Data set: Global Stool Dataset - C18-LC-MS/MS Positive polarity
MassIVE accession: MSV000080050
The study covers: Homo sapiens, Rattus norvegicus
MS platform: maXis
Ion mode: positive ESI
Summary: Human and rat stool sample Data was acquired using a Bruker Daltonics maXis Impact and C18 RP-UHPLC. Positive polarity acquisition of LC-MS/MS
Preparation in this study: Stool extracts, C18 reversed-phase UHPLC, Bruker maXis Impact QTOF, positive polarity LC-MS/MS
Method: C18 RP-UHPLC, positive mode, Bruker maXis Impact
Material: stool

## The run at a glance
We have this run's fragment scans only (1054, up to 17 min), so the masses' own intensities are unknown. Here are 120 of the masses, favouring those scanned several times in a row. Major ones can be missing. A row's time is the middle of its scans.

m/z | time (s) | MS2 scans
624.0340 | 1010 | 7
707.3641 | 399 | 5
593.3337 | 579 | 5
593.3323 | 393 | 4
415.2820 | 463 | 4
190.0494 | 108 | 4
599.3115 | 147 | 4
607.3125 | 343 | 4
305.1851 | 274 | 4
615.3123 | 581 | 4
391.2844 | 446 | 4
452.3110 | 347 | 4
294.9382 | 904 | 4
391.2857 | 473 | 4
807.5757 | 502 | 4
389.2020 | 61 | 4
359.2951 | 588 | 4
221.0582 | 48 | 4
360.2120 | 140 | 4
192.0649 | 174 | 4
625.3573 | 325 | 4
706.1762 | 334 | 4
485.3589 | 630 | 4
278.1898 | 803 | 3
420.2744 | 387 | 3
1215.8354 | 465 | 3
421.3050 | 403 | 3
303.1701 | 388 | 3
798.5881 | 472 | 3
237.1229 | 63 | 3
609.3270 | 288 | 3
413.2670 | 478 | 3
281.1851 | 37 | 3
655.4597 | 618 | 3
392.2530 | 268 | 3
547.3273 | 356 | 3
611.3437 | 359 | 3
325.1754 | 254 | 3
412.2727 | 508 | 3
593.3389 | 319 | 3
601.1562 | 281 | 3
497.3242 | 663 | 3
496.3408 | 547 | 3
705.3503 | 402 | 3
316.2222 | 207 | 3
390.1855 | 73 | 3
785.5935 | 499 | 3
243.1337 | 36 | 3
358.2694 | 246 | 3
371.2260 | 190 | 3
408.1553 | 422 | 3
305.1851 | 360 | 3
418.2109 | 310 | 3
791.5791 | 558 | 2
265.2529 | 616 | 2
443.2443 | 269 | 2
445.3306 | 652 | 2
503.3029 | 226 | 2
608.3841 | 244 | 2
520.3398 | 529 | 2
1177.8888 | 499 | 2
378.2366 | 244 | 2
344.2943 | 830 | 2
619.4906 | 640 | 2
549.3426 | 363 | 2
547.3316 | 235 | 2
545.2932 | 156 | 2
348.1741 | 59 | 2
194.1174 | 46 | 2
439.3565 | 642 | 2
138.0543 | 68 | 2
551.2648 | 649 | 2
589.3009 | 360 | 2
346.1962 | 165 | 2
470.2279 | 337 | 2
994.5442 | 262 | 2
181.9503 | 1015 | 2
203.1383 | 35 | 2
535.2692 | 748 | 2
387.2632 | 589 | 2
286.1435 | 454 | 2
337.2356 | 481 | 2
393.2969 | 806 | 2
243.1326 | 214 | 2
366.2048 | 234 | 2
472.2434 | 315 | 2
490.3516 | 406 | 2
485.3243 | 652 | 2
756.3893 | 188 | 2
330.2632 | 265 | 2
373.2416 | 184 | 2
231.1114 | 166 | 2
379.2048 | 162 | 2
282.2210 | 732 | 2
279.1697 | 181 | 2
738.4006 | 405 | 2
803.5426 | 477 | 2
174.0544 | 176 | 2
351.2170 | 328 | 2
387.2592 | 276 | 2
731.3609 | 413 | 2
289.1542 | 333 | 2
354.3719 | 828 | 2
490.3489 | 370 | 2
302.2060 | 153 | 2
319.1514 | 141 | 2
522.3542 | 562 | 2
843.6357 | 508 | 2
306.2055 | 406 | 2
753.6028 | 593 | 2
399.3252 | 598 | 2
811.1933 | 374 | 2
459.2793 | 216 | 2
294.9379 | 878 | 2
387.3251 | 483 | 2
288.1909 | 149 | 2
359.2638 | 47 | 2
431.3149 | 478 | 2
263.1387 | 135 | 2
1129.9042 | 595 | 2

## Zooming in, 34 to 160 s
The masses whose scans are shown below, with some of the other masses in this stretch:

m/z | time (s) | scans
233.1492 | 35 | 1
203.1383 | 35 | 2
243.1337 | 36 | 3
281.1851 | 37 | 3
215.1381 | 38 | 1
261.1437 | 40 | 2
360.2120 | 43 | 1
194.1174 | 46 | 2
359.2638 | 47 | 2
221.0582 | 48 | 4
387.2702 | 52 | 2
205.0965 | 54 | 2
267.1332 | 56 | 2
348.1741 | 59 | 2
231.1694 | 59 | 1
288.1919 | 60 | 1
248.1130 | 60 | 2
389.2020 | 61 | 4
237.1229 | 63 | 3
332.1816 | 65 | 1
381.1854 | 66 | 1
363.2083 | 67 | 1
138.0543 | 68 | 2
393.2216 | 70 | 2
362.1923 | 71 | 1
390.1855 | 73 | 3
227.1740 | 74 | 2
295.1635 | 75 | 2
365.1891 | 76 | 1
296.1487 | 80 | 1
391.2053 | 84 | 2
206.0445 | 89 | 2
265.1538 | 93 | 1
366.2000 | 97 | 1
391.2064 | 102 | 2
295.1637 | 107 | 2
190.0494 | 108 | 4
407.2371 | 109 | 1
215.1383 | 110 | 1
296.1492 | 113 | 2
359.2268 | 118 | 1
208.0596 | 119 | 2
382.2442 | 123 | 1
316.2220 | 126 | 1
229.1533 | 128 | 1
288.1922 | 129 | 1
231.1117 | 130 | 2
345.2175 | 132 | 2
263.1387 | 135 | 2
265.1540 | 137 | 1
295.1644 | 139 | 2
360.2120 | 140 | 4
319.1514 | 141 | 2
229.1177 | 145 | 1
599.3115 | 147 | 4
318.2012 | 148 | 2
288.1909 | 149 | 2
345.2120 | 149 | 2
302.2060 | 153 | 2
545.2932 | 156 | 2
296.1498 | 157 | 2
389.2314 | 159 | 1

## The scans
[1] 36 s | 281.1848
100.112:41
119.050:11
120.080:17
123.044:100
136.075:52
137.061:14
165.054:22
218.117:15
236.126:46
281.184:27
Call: C15H25N2O3+; most likely C15H24N2O3 as [M+H]+. No structure assigned. Class: Phenols.
Peaks:
  100.112 C6H14N+
  120.080 C8H10N+
  123.044 C7H7O2+
  136.075 C8H10NO+
  165.054 C9H9O3+
  218.117 C13H16NO2+
  281.184 C15H25N2O3+ (precursor)

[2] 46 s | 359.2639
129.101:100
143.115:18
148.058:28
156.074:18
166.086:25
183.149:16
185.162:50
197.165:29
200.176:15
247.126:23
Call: Tentative composition C17H35N4O4+. This scan alone may not settle the call.

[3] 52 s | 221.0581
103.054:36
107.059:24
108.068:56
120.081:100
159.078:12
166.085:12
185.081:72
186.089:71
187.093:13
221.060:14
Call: C10H10ClN4+; most likely C10H9ClN4 as [M+H]+. No structure assigned.
Peaks:
  103.054 C8H7+
  107.059 C6H7N2+
  108.068 C6H8N2+•
  120.081 C8H10N+
  159.078 C9H9N3+•
  185.081 C10H9N4+ loss of HCl
  186.089 C10H10N4+•
  221.060 C10H10ClN4+ (precursor)
Chance of each structure for C10H9ClN4 [M+H]+:
  4-N-(6-chloropyridazin-3-yl)benzene-1,4-diamine, Nc1ccc(Nc2ccc(Cl)nn2)cc1 (11%)
  Nc1ccc(Nc2nccc(Cl)n2)cc1 (in silico) (5%)
  not listed (84%)

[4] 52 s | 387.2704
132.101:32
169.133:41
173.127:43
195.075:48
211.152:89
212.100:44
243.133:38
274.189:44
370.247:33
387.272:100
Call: No formula scored well. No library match.

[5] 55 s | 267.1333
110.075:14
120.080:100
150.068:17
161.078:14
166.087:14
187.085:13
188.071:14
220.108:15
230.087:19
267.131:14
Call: Tentative composition C13H19N2O4+.

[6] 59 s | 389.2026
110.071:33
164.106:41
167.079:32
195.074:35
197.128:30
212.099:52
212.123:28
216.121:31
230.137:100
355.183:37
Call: Tentative composition C16H29N4O7+.
Peaks:
  110.071 C5H8N3+
  164.106 C10H14NO+
  197.128 C10H17N2O2+
  212.123 C6H18N3O5+
Chance of each structure for C16H28N4O7 [M+H]+:
  Glu-Gln-Leu, CC(C)CC(NC(=O)C(CCC(N)=O)NC(=O)C(N)CCC(=O)O)C(=O)O (7%)
  Gln-Glu-Ile, CCC(C)C(NC(=O)C(CCC(=O)O)NC(=O)C(N)CCC(N)=O)C(=O)O (4%)
  not listed (89%)

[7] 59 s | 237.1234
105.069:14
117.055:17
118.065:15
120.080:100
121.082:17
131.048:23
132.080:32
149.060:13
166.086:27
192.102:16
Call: C12H17N2O3+; most likely C12H16N2O3 as [M+H]+. No structure assigned. Class: Carboxylic acids and derivatives.
Peaks:
  105.069 C8H9+
  117.055 C5H9O3+
  118.065 C8H8N+
  120.080 C8H10N+
  131.048 C9H7O+
  132.080 C9H10N+
  149.060 C9H9O2+ loss of C3H8N2O
  166.086 C9H12NO2+ loss of C3H5NO
  192.102 C11H14NO2+ loss of CH3NO
Chance of each structure for C12H16N2O3 [M+H]+:
  beta-Ala-Phe, NCCC(=O)NC(Cc1ccccc1)C(=O)O (20%)
  Ala-phe, CC(N)C(=O)NC(Cc1ccccc1)C(=O)O (5%)
  not listed (75%)

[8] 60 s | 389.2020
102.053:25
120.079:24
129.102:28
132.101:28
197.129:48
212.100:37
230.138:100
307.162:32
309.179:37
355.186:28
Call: C16H29N4O7+; most likely C16H28N4O7 as [M+H]+. No structure assigned. This scan alone may not settle the call.
Peaks:
  120.079 C8H10N+
  129.102 C6H13N2O+
  132.101 C6H14NO2+
  230.138 C11H20NO4+

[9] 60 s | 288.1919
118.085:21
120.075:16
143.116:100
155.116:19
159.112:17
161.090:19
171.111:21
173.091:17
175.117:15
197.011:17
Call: Small ions: 173.091 C7H13N2O3+, 118.085 C5H12NO2+. No formula scored well. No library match.

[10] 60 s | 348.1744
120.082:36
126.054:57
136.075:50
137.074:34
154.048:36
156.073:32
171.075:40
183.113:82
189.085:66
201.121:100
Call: Tentative composition C14H26N3O7+. This scan alone may not settle the call.

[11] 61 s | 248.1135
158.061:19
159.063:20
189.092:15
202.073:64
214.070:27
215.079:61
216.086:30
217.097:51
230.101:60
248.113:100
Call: Tentative composition C11H14N5O2+. This scan alone may not settle the call.

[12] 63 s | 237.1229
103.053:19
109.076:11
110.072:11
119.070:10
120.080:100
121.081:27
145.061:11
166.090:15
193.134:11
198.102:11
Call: C12H17N2O3+; most likely C12H16N2O3 as [M+H]+. No structure assigned.
Peaks:
  109.076 C6H9N2+
  119.070 C5H11O3+
  120.080 C8H10N+
  145.061 C5H9N2O3+ loss of C7H8
  193.134 C11H17N2O+ loss of CO2
Chance of each structure for C12H16N2O3 [M+H]+:
  beta-Ala-Phe, NCCC(=O)NC(Cc1ccccc1)C(=O)O (19%)
  Ala-phe, CC(N)C(=O)NC(Cc1ccccc1)C(=O)O (8%)
  2-(ethylcarbamoylamino)-3-phenylpropanoic acid, CCNC(=O)NC(Cc1ccccc1)C(=O)O (3%)
  not listed (70%)

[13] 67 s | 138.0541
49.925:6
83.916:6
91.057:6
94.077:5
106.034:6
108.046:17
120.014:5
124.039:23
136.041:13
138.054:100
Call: The ion is C7H8NO2+. This scan alone may not settle the call.

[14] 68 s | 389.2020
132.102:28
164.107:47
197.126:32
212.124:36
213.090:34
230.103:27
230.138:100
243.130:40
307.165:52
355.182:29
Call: Tentative composition C16H29N4O7+. This scan alone may not settle the call.
Peaks:
  132.102 C6H14NO2+
  164.107 C10H14NO+
  212.124 C6H18N3O5+
  213.090 C14H13O2+
  230.103 C10H16NO5+
  230.138 C11H20NO4+
  243.130 C6H19N4O6+

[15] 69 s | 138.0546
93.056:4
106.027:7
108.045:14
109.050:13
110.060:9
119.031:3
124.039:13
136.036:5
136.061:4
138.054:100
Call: The ion is C7H8NO2+.

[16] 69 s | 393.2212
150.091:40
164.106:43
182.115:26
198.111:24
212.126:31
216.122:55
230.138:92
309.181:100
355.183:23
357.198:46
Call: C17H33N2O8+; most likely C17H32N2O8 as [M+H]+. No structure assigned.
Peaks:
  150.091 C9H12NO+
  164.106 C10H14NO+
  198.111 C10H16NO3+
  212.126 C11H18NO3+
  216.122 C10H18NO4+
  230.138 C11H20NO4+
  309.181 C16H25N2O4+

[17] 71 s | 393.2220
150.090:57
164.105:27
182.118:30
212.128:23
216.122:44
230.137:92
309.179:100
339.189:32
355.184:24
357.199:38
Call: C17H33N2O8+; most likely C17H32N2O8 as [M+H]+. No structure assigned. Class: Carboxylic acids and derivatives. This scan alone may not settle the call.
Peaks:
  150.090 C9H12NO+
  182.118 C10H16NO2+
  212.128 C11H18NO3+
  216.122 C10H18NO4+
  230.137 C11H20NO4+
  309.179 C16H25N2O4+

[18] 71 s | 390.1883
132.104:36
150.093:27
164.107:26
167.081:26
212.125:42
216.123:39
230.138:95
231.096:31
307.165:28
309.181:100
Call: Small ions: 164.107 C10H14NO+. No formula scored well. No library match.

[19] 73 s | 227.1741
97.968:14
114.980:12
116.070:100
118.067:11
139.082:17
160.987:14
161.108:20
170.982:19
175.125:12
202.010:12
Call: Small ions: 116.070 C5H10NO2+. No formula scored well. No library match.

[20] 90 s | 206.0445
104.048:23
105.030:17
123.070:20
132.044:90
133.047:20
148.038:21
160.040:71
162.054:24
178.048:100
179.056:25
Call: The ion is C10H8NO4+. Much of the strong signal is not assigned to this ion.

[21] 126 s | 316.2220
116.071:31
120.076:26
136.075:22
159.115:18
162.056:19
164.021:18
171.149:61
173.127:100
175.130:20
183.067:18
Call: Tentative composition C15H30N3O4+. This spectrum alone may not be enough to confirm it.

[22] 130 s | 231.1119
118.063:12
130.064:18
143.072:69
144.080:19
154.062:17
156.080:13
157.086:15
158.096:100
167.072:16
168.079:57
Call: [M+H]+ of C13H14N2O2. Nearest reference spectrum Tetrahydroharman-3-carboxylic acid, CC1NC(C(=O)O)Cc2c1[nH]c1ccccc21; the fit is partial, so an isomer is as likely.
Peaks:
  130.064 C9H8N+
  143.072 C10H9N+•
  144.080 C10H10N+ loss of C3H5NO2
  156.080 C11H10N+ loss of C2H5NO2
  158.096 C11H12N+ loss of C2H3NO2
  167.072 C12H9N+•
  168.079 C12H10N+ loss of CH5NO2

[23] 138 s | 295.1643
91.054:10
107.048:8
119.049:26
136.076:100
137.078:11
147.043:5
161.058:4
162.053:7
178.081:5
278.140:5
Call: C15H23N2O4+; most likely C15H22N2O4 as [M+H]+. No structure assigned.
Peaks:
  91.054 C7H7+
  107.048 C7H7O+
  119.049 C8H7O+
  136.076 C8H10NO+
  147.043 C9H7O2+
  161.058 C10H9O2+
Chance of each structure for C15H22N2O4 [M+H]+:
  CCCCC(NC(=O)C(N)Cc1ccc(O)cc1)C(=O)O (10%)
  H-Tyr-Leu-OH, CC(C)CC(NC(=O)C(N)Cc1ccc(O)cc1)C(=O)O (6%)
  H-Tyr-Ile-OH, CCC(C)C(NC(=O)C(N)Cc1ccc(O)cc1)C(=O)O (3%)
  H-Leu-Tyr-OH, CC(C)CC(N)C(=O)NC(Cc1ccc(O)cc1)C(=O)O (3%)
  not listed (78%)

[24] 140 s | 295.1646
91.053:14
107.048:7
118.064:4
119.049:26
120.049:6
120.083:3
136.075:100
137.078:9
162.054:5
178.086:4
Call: C15H22N2O4, [M+H]+: H-Tyr-Leu-OH or an isomer (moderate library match). CC(C)CC(NC(=O)C(N)Cc1ccc(O)cc1)C(=O)O The spectrum does not separate it from H-Tyr-Ile-OH (CCC(C)C(NC(=O)C(N)Cc1ccc(O)cc1)C(=O)O).
Peaks:
  91.053 C7H7+
  119.049 C8H7O+
  136.075 C8H10NO+

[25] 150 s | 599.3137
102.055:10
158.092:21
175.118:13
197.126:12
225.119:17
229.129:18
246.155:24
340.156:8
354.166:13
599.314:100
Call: Tentative composition C25H43N8O9+.
Peaks:
  102.055 C4H8NO2+
  158.092 C6H12N3O2+
  175.118 C6H15N4O2+
  229.129 C9H17N4O3+
  246.155 C9H20N5O3+
  340.156 C9H22N7O7+
  599.314 C25H43N8O9+ (precursor)

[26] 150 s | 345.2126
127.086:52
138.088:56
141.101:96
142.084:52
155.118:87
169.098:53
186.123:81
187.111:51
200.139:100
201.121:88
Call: C15H29N4O5+; most likely C15H28N4O5 as [M+H]+. No structure assigned.
Peaks:
  127.086 C6H11N2O+
  141.101 C7H13N2O+
  155.118 C8H15N2O+
  186.123 C8H16N3O2+
  187.111 C13H15O+
  200.139 C9H18N3O2+

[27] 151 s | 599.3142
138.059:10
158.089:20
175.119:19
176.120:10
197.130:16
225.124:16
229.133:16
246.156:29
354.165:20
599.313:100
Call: No formula scored well. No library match.

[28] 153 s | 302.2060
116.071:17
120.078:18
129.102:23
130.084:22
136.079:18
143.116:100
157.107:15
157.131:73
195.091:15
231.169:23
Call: Tentative composition C14H28N3O4+. This scan alone may not settle the call. Much of the strong signal is not assigned to this ion.

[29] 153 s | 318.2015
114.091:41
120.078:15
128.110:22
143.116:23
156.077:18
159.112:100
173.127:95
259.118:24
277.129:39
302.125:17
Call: C14H28N3O5+; most likely C14H27N3O5 as [M+H]+. No structure assigned. This scan alone may not settle the call.
Peaks:
  114.091 C6H12NO+
  143.116 C7H15N2O+
  156.077 C6H10N3O2+
  159.112 C7H15N2O2+
  173.127 C8H17N2O2+
Chance of each structure for C14H27N3O5 [M+H]+:
  Ser-Leu-Val, CC(C)CC(NC(=O)C(N)CO)C(=O)NC(C(=O)O)C(C)C (14%)
  Leu-Ser-Val, CC(C)CC(N)C(=O)NC(CO)C(=O)NC(C(=O)O)C(C)C (7%)
  Ser-Ile-Val, CCC(C)C(NC(=O)C(N)CO)C(=O)NC(C(=O)O)C(C)C (5%)
  not listed (74%)

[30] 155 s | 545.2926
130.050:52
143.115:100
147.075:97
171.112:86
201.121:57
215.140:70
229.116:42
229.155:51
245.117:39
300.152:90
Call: Small ions: 130.050 C5H8NO3+. No formula scored well. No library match.

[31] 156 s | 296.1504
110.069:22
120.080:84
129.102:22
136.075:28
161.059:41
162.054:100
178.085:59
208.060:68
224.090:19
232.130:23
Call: C15H22NO5+; most likely C15H21NO5 as [M+H]+. No structure assigned. This scan alone may not settle the call.
Peaks:
  120.080 C8H10N+
  136.075 C8H10NO+
  161.059 C10H9O2+
  162.054 C9H8NO2+
  178.085 C10H12NO2+
  208.060 C10H10NO4+ loss of C5H12O
  224.090 C11H14NO4+ loss of C4H8O

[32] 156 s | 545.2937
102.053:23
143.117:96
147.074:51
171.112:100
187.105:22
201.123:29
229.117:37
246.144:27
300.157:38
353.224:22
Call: No formula scored well. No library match.

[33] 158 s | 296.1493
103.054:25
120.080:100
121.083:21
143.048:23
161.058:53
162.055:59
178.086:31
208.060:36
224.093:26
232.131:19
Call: C15H22NO5+; most likely C15H21NO5 as [M+H]+. No structure assigned.
Peaks:
  103.054 C8H7+
  120.080 C8H10N+
  143.048 C10H7O+
  162.055 C9H8NO2+
  178.086 C10H12NO2+
  208.060 C10H10NO4+ loss of C5H12O
  232.131 C14H18NO2+ loss of CH2O2 + H2O

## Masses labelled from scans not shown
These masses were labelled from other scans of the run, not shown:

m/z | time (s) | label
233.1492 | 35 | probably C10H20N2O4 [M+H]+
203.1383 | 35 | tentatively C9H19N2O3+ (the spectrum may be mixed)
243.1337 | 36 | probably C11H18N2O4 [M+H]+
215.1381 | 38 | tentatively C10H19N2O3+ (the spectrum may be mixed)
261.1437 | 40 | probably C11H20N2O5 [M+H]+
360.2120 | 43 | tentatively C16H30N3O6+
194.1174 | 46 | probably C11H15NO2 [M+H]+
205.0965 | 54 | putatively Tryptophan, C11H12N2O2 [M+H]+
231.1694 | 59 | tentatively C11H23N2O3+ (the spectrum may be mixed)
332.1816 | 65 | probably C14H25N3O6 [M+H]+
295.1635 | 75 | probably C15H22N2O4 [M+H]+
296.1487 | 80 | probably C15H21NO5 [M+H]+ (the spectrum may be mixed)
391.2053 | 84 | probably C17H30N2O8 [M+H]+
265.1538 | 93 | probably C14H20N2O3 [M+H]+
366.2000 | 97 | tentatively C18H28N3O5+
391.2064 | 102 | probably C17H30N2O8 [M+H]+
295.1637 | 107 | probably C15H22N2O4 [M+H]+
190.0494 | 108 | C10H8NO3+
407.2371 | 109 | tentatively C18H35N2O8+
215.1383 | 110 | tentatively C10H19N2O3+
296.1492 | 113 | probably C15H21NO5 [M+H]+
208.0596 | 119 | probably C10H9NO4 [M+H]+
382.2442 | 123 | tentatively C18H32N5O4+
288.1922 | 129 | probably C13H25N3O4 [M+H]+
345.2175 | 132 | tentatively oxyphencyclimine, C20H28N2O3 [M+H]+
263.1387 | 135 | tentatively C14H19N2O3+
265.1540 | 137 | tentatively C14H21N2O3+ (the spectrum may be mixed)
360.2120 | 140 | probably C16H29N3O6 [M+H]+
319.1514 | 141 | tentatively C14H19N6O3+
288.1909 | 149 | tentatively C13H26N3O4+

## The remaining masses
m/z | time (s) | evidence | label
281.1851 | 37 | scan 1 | probably C15H24N2O3 [M+H]+
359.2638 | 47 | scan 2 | tentatively C17H35N4O4+
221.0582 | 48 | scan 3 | probably C10H9ClN4 [M+H]+
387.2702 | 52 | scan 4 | unknown
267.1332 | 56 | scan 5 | tentatively C13H19N2O4+
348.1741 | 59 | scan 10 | tentatively C14H26N3O7+
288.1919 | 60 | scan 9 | unknown
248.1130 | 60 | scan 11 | tentatively C11H14N5O2+
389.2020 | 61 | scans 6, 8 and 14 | probably C16H28N4O7 [M+H]+
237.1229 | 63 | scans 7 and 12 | probably C12H16N2O3 [M+H]+
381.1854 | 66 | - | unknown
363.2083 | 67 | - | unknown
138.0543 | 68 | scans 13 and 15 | probably C7H8NO2+
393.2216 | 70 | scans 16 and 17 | probably C17H32N2O8 [M+H]+
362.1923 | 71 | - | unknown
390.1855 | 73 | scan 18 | unknown
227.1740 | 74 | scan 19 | unknown
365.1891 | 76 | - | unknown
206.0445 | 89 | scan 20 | probably C10H8NO4+ (the spectrum may be mixed)
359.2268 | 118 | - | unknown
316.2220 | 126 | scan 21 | tentatively C15H30N3O4+
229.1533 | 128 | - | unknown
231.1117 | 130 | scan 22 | tentatively Tetrahydroharman-3-carboxylic acid or an isomer, C13H14N2O2 [M+H]+
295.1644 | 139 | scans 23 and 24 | tentatively H-Tyr-Leu-OH or an isomer, C15H22N2O4 [M+H]+
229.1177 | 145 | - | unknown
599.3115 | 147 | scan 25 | tentatively C25H43N8O9+
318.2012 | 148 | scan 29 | probably C14H27N3O5 [M+H]+
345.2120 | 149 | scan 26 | probably C15H28N4O5 [M+H]+
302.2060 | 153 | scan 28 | tentatively C14H28N3O4+ (the spectrum may be mixed)
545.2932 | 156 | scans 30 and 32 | unknown
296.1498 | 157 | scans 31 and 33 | probably C15H21NO5 [M+H]+
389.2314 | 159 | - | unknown